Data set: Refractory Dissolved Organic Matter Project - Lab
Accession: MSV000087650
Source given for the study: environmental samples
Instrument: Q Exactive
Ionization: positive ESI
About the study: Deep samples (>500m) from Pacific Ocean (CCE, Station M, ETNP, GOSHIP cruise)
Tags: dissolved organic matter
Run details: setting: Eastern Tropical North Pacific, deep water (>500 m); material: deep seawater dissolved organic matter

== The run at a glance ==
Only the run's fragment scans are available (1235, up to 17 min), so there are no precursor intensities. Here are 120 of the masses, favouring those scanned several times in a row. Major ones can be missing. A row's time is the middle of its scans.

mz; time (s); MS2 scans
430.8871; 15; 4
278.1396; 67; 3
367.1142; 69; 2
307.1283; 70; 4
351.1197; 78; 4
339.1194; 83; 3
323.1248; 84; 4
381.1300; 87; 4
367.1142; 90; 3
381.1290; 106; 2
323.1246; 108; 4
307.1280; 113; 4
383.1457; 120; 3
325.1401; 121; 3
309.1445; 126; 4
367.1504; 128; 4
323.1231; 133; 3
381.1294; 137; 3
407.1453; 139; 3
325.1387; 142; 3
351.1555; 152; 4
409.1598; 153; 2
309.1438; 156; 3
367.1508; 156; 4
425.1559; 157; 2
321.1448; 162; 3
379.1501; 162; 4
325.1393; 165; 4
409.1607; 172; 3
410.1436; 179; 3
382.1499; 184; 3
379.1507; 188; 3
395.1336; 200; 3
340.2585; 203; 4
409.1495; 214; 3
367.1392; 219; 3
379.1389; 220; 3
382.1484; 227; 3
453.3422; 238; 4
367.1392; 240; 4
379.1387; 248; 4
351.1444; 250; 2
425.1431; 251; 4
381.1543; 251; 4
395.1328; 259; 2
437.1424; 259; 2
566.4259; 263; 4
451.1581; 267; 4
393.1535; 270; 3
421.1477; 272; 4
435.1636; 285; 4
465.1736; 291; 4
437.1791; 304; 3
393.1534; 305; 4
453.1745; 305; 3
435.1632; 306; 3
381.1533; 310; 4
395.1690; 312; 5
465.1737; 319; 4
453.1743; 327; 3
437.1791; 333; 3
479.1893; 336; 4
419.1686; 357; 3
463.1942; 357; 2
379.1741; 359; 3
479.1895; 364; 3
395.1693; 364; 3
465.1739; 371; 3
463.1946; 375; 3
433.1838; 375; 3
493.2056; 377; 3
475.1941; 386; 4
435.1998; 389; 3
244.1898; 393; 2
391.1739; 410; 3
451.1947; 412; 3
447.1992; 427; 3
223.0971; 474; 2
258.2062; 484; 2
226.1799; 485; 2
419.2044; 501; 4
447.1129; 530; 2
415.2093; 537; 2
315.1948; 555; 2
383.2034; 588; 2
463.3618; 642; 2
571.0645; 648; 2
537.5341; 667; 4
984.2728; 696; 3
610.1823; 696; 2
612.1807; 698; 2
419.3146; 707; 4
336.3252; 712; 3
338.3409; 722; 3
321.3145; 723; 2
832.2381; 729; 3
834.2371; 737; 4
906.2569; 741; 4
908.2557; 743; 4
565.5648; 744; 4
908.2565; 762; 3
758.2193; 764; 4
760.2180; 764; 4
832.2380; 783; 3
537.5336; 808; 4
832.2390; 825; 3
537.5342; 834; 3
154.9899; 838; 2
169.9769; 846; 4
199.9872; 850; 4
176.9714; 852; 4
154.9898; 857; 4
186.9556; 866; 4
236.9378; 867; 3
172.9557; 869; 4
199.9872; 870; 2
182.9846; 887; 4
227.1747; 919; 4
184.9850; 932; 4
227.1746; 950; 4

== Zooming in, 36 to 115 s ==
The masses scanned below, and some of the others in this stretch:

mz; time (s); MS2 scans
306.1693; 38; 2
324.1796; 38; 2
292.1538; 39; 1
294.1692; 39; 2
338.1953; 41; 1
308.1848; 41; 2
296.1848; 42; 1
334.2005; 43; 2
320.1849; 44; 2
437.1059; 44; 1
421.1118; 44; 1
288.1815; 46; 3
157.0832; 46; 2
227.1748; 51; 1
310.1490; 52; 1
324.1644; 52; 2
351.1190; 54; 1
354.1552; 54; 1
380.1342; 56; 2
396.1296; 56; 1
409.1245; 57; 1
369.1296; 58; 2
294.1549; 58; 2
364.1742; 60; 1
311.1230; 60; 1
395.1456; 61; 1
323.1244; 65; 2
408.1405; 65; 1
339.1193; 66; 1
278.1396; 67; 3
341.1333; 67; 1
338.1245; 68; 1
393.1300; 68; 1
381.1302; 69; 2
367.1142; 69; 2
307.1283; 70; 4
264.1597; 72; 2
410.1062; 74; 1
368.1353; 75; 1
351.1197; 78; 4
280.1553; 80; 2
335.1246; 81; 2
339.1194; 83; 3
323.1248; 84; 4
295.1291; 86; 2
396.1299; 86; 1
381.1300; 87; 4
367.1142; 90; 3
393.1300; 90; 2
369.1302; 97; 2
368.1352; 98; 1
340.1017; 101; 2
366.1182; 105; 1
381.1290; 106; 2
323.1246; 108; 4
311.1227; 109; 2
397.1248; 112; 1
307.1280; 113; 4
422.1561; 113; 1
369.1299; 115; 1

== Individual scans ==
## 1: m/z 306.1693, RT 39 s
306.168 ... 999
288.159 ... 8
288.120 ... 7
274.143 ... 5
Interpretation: Composition C17H24NO4+; not identified further.
Fragment ions:
274.143: C16H20NO3+ (loss of CH4O)
288.159: C17H22NO3+ (loss of H2O)
306.168: C17H24NO4+ precursor

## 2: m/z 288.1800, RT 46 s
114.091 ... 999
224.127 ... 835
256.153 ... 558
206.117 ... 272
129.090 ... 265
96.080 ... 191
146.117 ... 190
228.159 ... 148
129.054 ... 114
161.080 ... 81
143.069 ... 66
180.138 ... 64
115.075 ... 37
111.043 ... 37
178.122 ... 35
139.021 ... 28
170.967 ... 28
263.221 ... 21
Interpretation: Likely formula C14H25NO5 ([M+H]+, ion C14H26NO5+). Class: Fatty Acyls.
Fragment ions:
96.080: C6H10N+ (loss of C8H16O5)
114.091: C6H12NO+ (loss of C8H14O4)
129.054: C6H9O3+ (loss of C8H17NO2)
129.090: C7H13O2+ (loss of C7H13NO3)
143.069: C7H11O3+ (loss of C7H15NO2)
146.117: C7H16NO2+ (loss of C7H10O3)
161.080: C7H13O4+ (loss of C7H13NO)
180.138: C11H18NO+ (loss of C3H8O4)
206.117: C12H16NO2+
224.127: C12H18NO3+
228.159: C12H22NO3+ (loss of C2H4O2)
256.153: C13H22NO4+ (loss of CH4O)
Possible structures for C14H25NO5 [M+H]+ (probability):
COC(=O)CCCCCNC(=O)CCCCCC(=O)O (in silico), p=0.10
COC(=O)CCCCCNC(=O)CCCCC(=O)OC (in silico), p=0.05
none of these, p=0.85

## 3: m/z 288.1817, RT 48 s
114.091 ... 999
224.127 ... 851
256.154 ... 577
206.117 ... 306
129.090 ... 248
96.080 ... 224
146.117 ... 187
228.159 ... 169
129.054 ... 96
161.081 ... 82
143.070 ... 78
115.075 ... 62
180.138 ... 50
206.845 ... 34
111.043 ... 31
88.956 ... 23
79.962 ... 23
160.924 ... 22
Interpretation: Likely formula C14H25NO5 ([M+H]+, ion C14H26NO5+).
Fragment ions:
96.080: C6H10N+ (loss of C8H16O5)
114.091: C6H12NO+ (loss of C8H14O4)
115.075: C6H11O2+ (loss of C8H15NO3)
129.054: C6H9O3+ (loss of C8H17NO2)
129.090: C7H13O2+ (loss of C7H13NO3)
143.070: C7H11O3+ (loss of C7H15NO2)
146.117: C7H16NO2+ (loss of C7H10O3)
180.138: C11H18NO+ (loss of C3H8O4)
206.117: C12H16NO2+
224.127: C12H18NO3+
228.159: C12H22NO3+ (loss of C2H4O2)
256.154: C13H22NO4+ (loss of CH4O)
Possible structures for C14H25NO5 [M+H]+ (probability):
COC(=O)CCCCCNC(=O)CCCCCC(=O)O (in silico), p=0.10
COC(=O)CCCCCNC(=O)CCCCC(=O)OC (in silico), p=0.05
none of these, p=0.85

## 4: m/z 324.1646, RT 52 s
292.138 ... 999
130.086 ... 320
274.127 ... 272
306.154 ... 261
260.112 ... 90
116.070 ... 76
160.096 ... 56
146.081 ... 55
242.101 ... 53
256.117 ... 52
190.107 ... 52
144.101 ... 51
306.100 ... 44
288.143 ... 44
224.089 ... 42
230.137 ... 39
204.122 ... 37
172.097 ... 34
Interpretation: Likely formula C13H25NO8 ([M+H]+, ion C13H26NO8+).
Fragment ions:
116.070: C5H10NO2+
130.086: C6H12NO2+ (loss of C7H14O6)
144.101: C7H14NO2+ (loss of C6H12O6)
146.081: C6H12NO3+ (loss of C7H14O5)
160.096: C7H14NO3+ (loss of C6H12O5)
190.107: C8H16NO4+ (loss of C5H10O4)
242.101: C11H16NO5+
256.117: C12H18NO5+
260.112: C11H18NO6+
274.127: C12H20NO6+
288.143: C13H22NO6+ (loss of 2 H2O)
292.138: C12H22NO7+ (loss of CH4O)
306.154: C13H24NO7+ (loss of H2O)

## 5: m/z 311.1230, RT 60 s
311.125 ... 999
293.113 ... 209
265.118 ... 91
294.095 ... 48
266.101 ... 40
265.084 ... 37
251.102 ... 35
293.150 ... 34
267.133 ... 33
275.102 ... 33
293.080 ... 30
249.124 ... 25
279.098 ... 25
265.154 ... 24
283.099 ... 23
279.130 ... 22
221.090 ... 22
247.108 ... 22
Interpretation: Neutral losses: CO2 to 267.133, CH3NO to 266.101, CH2O2 to 265.118, C2H4O2 to 251.102. Tentative formulas, best first: C14H19N2O6+, score 0.97. The first would be C14H18N2O6 as [M+H]+. Assuming C14H19N2O6+: assigned product ions: 293.113 C14H17N2O5+, 275.102 C14H15N2O4+, 267.133 C13H19N2O4+, 266.101 C13H16NO5+, 265.118 C13H17N2O4+, 251.102 C12H15N2O4+, 221.090 C11H13N2O3+. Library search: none.

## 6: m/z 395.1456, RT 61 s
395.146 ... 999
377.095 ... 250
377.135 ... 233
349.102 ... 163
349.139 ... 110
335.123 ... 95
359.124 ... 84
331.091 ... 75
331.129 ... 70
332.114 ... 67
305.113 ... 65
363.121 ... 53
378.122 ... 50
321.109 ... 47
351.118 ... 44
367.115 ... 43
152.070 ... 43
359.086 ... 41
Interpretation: Reads as metal adduct ion.

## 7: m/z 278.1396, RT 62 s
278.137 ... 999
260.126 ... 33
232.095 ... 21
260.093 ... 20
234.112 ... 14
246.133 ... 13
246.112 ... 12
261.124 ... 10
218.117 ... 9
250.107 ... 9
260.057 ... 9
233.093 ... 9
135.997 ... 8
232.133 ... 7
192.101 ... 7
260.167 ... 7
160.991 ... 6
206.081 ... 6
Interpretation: Best ion formula, uncertain: C15H20NO4+.

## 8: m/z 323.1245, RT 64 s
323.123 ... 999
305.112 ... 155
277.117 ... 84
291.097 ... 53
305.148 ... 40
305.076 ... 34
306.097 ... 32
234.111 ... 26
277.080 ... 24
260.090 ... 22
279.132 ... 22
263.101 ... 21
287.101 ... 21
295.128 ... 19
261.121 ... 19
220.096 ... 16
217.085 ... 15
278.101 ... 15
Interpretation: Composition C15H19N2O6+; not identified further.
Fragment ions:
217.085: C13H13O3+ (loss of C2H6N2O3)
220.096: C12H14NO3+ (loss of C3H5NO3)
234.111: C13H16NO3+ (loss of C2H3NO3)
260.090: C14H14NO4+ (loss of CH5NO2)
261.121: C14H17N2O3+ (loss of CH2O3)
263.101: C13H15N2O4+ (loss of C2H4O2)
277.080: C13H13N2O5+ (loss of C2H6O)
277.117: C14H17N2O4+ (loss of CH2O2)
278.101: C14H16NO5+ (loss of CH3NO)
279.132: C14H19N2O4+ (loss of CO2)
287.101: C15H15N2O4+ (loss of 2 H2O)
291.097: C14H15N2O5+ (loss of CH4O)
295.128: C14H19N2O5+ (loss of CO)
305.112: C15H17N2O5+ (loss of H2O)
306.097: C15H16NO6+ (loss of NH3)
323.123: C15H19N2O6+ precursor

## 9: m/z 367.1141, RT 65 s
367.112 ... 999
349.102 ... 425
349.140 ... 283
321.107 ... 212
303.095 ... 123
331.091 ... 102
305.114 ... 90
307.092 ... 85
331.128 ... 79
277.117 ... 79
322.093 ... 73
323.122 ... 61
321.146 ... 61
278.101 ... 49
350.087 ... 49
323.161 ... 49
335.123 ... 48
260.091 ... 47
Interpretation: Composition C16H19N2O8+; not identified further.
Fragment ions:
260.091: C14H14NO4+ (loss of C2H5NO4)
277.117: C14H17N2O4+ (loss of C2H2O4)
278.101: C14H16NO5+ (loss of C2H3NO3)
303.095: C15H15N2O5+ (loss of CH2O2 + H2O)
307.092: C14H15N2O6+ (loss of C2H4O2)
321.107: C15H17N2O6+ (loss of CH2O2)
323.122: C15H19N2O6+ (loss of CO2)
331.091: C16H15N2O6+ (loss of 2 H2O)
349.102: C16H17N2O7+ (loss of H2O)
350.087: C16H16NO8+ (loss of NH3)
367.112: C16H19N2O8+ precursor

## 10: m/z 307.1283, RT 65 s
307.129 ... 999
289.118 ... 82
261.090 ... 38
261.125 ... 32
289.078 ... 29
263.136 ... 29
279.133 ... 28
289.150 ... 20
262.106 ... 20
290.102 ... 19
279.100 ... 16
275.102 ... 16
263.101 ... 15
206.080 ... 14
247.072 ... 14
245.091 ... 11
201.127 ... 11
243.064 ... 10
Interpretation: Composition C15H19N2O5+; not identified further.
Fragment ions:
201.127: C14H17O+ (loss of CH2N2O4)
206.080: C11H12NO3+ (loss of C4H7NO2)
243.064: C14H11O4+
245.091: C13H13N2O3+ (loss of C2H6O2)
262.106: C14H16NO4+ (loss of CH3NO)
263.101: C13H15N2O4+ (loss of C2H4O)
275.102: C14H15N2O4+ (loss of CH4O)
279.133: C14H19N2O4+ (loss of CO)
289.118: C15H17N2O4+ (loss of H2O)
307.129: C15H19N2O5+ precursor

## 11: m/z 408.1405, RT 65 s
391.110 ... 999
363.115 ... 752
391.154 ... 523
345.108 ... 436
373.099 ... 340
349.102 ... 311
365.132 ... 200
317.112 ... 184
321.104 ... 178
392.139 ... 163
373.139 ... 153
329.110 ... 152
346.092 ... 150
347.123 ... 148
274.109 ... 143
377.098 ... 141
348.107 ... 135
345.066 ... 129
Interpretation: Best ion formula, uncertain: C18H22N3O8+. This ion alone may not settle the call.
Fragment ions:
317.112: C16H17N2O5+ (loss of C2H5NO3)
329.110: C17H17N2O5+ (loss of CH5NO3)
345.108: C17H17N2O6+ (loss of CH5NO2)
347.123: C17H19N2O6+ (loss of CH3NO2)
348.107: C17H18NO7+ (loss of CH4N2O)
349.102: C16H17N2O7+ (loss of C2H5NO)
365.132: C17H21N2O7+ (loss of HNCO)
377.098: C17H17N2O8+ (loss of CH5N)
391.110: C18H19N2O8+ (loss of NH3)

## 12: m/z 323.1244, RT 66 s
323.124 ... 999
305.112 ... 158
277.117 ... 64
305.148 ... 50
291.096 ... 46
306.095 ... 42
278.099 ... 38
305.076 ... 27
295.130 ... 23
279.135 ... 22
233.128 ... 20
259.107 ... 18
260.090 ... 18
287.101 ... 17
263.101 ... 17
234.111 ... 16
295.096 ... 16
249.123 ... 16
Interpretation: Best ion formula, uncertain: C15H19N2O6+.
Fragment ions:
233.128: C13H17N2O2+ (loss of C2H2O4)
234.111: C13H16NO3+ (loss of C2H3NO3)
249.123: C13H17N2O3+ (loss of C2H2O3)
259.107: C14H15N2O3+ (loss of CH2O2 + H2O)
260.090: C14H14NO4+ (loss of CH5NO2)
263.101: C13H15N2O4+ (loss of C2H4O2)
277.117: C14H17N2O4+ (loss of CH2O2)
287.101: C15H15N2O4+ (loss of 2 H2O)
291.096: C14H15N2O5+ (loss of CH4O)
305.112: C15H17N2O5+ (loss of H2O)
306.095: C15H16NO6+ (loss of NH3)
323.124: C15H19N2O6+ precursor

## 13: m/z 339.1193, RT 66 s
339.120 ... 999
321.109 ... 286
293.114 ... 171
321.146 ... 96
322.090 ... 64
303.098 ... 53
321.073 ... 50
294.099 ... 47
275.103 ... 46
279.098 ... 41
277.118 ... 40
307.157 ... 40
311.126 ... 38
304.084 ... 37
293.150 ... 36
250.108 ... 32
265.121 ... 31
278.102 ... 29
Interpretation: Neutral losses: 2 H2O to 303.098, CH2O2 to 293.114, C2H4O2 to 279.098, CH2O2 + H2O to 275.103. No formula scored well. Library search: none.

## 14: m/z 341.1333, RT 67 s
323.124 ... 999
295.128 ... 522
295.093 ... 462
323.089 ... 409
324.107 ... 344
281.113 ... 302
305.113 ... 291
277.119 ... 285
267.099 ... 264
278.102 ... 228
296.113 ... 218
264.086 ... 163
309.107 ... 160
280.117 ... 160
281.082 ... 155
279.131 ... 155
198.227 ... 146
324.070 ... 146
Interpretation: Neutral losses: NH3 to 324.107, CH4O to 309.107, 2 H2O to 305.113, CH2O2 to 295.128. No formula scored well. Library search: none.

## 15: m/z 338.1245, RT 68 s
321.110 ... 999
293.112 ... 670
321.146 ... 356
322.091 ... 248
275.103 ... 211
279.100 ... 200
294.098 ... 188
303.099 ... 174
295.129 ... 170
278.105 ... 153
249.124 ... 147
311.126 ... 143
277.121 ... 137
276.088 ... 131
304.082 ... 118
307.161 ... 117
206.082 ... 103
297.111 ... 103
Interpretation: Reads as metal adduct ion.

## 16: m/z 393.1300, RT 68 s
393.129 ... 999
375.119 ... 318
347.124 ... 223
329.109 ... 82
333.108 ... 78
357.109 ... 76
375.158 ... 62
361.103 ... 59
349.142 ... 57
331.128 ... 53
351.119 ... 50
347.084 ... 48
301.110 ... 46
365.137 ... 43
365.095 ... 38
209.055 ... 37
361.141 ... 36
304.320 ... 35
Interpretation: Best ion formula, uncertain: C21H22NaO6+.
Fragment ions:
331.128: C20H20NaO3+ (loss of CH2O3)
333.108: C19H18NaO4+ (loss of C2H4O2)
347.124: C20H20NaO4+ (loss of CH2O2)
351.119: C19H20NaO5+ (loss of C2H2O)
361.103: C20H18NaO5+ (loss of CH4O)
375.119: C21H20NaO5+ (loss of H2O)
393.129: C21H22NaO6+ precursor

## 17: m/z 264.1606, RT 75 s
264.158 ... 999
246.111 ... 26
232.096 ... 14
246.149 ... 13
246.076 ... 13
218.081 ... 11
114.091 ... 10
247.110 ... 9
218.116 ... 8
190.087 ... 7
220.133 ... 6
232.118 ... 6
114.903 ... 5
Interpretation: Neutral losses: H2O to 246.149. Fragments with one fitting formula: 114.091 C6H12NO+. No formula scored well. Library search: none.

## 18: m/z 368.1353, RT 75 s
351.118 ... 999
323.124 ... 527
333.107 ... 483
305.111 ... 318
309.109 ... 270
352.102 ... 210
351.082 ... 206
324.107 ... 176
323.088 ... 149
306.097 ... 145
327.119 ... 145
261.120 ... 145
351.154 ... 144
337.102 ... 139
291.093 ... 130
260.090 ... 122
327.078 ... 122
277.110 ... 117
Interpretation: Reads as metal adduct ion.

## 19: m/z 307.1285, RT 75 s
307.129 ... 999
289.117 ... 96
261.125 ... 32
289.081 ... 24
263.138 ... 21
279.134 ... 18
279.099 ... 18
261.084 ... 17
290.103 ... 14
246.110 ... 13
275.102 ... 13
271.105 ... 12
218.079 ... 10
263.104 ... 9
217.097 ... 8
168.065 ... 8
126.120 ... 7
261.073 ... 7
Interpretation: Composition C15H19N2O5+; not identified further.
Fragment ions:
168.065: C8H10NO3+ (loss of C7H9NO2)
218.079: C12H12NO3+ (loss of C3H7NO2)
246.110: C14H16NO3+ (loss of CH3NO2)
263.138: C14H19N2O3+ (loss of CO2)
275.102: C14H15N2O4+ (loss of CH4O)
289.117: C15H17N2O4+ (loss of H2O)
307.129: C15H19N2O5+ precursor

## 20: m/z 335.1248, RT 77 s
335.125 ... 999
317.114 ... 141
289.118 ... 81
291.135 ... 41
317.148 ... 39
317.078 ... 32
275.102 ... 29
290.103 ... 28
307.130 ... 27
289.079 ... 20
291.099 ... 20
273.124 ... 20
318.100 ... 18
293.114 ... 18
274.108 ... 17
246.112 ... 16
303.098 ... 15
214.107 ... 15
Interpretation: Neutral losses: H2O to 317.114, CO2 to 291.135, CH3NO to 290.103, CH2O2 to 289.118. Tentative formulas, best first: C19H20NaO4+, score 0.09. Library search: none.

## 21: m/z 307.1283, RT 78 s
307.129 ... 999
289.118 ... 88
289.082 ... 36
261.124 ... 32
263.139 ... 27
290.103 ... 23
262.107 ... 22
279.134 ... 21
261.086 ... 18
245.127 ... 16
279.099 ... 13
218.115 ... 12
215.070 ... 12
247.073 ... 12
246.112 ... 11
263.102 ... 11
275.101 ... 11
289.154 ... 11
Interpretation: Neutral losses: H2O to 289.118, CO to 279.134, CH3NO to 262.107, C2H6O to 261.086. No formula scored well. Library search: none.

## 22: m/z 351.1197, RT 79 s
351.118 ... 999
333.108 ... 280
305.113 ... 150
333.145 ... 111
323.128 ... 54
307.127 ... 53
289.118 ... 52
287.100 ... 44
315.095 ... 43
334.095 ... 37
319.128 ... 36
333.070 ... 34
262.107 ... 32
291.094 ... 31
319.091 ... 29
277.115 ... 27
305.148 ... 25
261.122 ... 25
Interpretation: Neutral losses: H2O to 333.108, CH2O2 to 305.113. No formula scored well. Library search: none.

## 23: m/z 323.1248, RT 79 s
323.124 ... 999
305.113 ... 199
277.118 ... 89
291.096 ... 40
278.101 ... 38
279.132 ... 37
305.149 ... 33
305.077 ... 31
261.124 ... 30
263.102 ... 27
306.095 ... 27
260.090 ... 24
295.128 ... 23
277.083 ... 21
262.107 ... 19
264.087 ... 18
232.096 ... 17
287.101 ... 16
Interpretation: Composition C15H19N2O6+; not identified further.
Fragment ions:
232.096: C13H14NO3+ (loss of C2H5NO3)
260.090: C14H14NO4+ (loss of CH5NO2)
262.107: C14H16NO4+ (loss of CH3NO2)
263.102: C13H15N2O4+ (loss of C2H4O2)
264.087: C13H14NO5+ (loss of C2H5NO)
277.118: C14H17N2O4+ (loss of CH2O2)
278.101: C14H16NO5+ (loss of CH3NO)
279.132: C14H19N2O4+ (loss of CO2)
287.101: C15H15N2O4+ (loss of 2 H2O)
291.096: C14H15N2O5+ (loss of CH4O)
295.128: C14H19N2O5+ (loss of CO)
305.113: C15H17N2O5+ (loss of H2O)
306.095: C15H16NO6+ (loss of NH3)
323.124: C15H19N2O6+ precursor

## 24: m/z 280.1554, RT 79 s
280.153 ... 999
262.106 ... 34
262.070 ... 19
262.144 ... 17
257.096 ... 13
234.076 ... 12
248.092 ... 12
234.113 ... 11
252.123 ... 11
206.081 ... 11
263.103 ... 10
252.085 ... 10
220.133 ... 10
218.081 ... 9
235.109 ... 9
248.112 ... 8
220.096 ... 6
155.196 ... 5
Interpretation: Neutral losses: H2O to 262.144, C2H4 to 252.123, C2H6O to 234.113, C2H4O2 to 220.133. No formula scored well. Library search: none.

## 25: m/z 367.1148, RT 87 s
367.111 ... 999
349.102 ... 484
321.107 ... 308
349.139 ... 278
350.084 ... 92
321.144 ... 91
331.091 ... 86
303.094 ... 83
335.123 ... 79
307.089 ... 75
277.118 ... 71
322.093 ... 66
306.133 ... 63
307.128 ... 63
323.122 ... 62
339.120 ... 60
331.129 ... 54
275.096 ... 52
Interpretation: Composition C16H19N2O8+; not identified further.
Fragment ions:
277.118: C14H17N2O4+ (loss of C2H2O4)
303.094: C12H17NO8+•
321.107: C15H17N2O6+ (loss of CH2O2)
323.122: C15H19N2O6+ (loss of CO2)
331.091: C16H15N2O6+ (loss of 2 H2O)
349.102: C16H17N2O7+ (loss of H2O)
367.111: C16H19N2O8+ precursor

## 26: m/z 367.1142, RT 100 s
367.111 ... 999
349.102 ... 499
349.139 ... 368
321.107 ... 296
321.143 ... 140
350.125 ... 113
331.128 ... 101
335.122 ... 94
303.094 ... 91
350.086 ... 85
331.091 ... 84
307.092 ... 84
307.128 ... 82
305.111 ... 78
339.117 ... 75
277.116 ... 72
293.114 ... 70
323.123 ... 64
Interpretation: Composition C16H19N2O8+; not identified further.
Fragment ions:
277.116: C14H17N2O4+ (loss of C2H2O4)
303.094: C12H17NO8+•
305.111: C15H17N2O5+ (loss of CH2O3)
307.092: C14H15N2O6+ (loss of C2H4O2)
321.107: C15H17N2O6+ (loss of CH2O2)
323.123: C15H19N2O6+ (loss of CO2)
331.091: C16H15N2O6+ (loss of 2 H2O)
339.117: C15H19N2O7+ (loss of CO)
349.102: C16H17N2O7+ (loss of H2O)
350.086: C16H16NO8+ (loss of NH3)
367.111: C16H19N2O8+ precursor

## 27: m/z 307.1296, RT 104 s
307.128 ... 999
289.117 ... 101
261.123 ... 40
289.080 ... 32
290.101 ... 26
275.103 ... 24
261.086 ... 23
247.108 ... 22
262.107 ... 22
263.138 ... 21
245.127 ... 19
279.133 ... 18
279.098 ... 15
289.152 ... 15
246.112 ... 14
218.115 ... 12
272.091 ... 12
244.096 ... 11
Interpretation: Composition C15H19N2O5+; not identified further.
Fragment ions:
244.096: C14H14NO3+ (loss of CH5NO2)
245.127: C14H17N2O2+ (loss of CH2O3)
246.112: C14H16NO3+ (loss of CH3NO2)
261.086: C13H13N2O4+ (loss of C2H6O)
261.123: C14H17N2O3+ (loss of CH2O2)
262.107: C14H16NO4+ (loss of CH3NO)
263.138: C14H19N2O3+ (loss of CO2)
272.091: C15H14NO4+ (loss of H2O + NH3)
279.133: C14H19N2O4+ (loss of CO)
289.117: C15H17N2O4+ (loss of H2O)
290.101: C15H16NO5+ (loss of NH3)
307.128: C15H19N2O5+ precursor

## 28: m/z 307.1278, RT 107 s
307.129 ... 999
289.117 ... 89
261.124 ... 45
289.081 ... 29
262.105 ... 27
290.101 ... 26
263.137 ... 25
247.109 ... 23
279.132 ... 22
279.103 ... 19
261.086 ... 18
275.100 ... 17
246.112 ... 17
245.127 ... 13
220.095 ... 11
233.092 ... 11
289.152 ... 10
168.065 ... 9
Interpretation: Composition C15H19N2O5+; not identified further.
Fragment ions:
168.065: C8H10NO3+ (loss of C7H9NO2)
220.095: C12H14NO3+ (loss of C3H5NO2)
245.127: C14H17N2O2+ (loss of CH2O3)
246.112: C14H16NO3+ (loss of CH3NO2)
261.086: C13H13N2O4+ (loss of C2H6O)
262.105: C14H16NO4+ (loss of CH3NO)
263.137: C14H19N2O3+ (loss of CO2)
279.132: C14H19N2O4+ (loss of CO)
289.117: C15H17N2O4+ (loss of H2O)
290.101: C15H16NO5+ (loss of NH3)
307.129: C15H19N2O5+ precursor

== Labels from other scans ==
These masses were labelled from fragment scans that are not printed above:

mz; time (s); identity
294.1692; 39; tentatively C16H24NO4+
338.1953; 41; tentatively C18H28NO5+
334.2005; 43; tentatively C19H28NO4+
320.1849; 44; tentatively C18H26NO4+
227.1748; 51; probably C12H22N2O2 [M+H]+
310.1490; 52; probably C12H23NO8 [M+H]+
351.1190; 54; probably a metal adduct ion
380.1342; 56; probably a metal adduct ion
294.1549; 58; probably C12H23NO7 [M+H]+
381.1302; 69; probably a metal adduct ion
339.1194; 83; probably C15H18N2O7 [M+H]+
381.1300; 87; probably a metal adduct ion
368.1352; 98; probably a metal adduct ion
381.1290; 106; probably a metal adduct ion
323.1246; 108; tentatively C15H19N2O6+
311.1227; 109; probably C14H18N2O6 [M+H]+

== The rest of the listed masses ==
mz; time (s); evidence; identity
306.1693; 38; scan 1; C17H24NO4+
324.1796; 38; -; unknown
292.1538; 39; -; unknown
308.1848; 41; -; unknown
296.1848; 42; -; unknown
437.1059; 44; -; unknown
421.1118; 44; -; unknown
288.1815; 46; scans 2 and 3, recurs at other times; probably C14H25NO5 [M+H]+ (perhaps background, or a peak's tail)
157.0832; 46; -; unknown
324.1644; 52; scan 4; probably C13H25NO8 [M+H]+
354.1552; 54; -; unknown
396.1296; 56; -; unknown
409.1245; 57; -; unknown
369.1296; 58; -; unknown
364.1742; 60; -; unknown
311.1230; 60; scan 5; unknown
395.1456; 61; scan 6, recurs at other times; probably a metal adduct ion (perhaps background, or a peak's tail)
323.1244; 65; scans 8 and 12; C15H19N2O6+
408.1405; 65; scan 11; tentatively C18H22N3O8+
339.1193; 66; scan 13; unknown
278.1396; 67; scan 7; tentatively C15H20NO4+
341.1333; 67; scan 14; unknown
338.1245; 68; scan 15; probably a metal adduct ion
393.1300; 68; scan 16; tentatively C21H22NaO6+
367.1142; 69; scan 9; C16H19N2O8+
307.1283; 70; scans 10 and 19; C15H19N2O5+
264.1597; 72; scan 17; unknown
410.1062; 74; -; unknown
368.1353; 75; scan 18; probably a metal adduct ion
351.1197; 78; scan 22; unknown
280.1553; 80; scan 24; unknown
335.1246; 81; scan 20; unknown
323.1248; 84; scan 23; C15H19N2O6+
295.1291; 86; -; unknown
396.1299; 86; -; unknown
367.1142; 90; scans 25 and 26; C16H19N2O8+
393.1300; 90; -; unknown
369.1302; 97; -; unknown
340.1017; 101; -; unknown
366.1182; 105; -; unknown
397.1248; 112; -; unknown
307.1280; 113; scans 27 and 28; C15H19N2O5+
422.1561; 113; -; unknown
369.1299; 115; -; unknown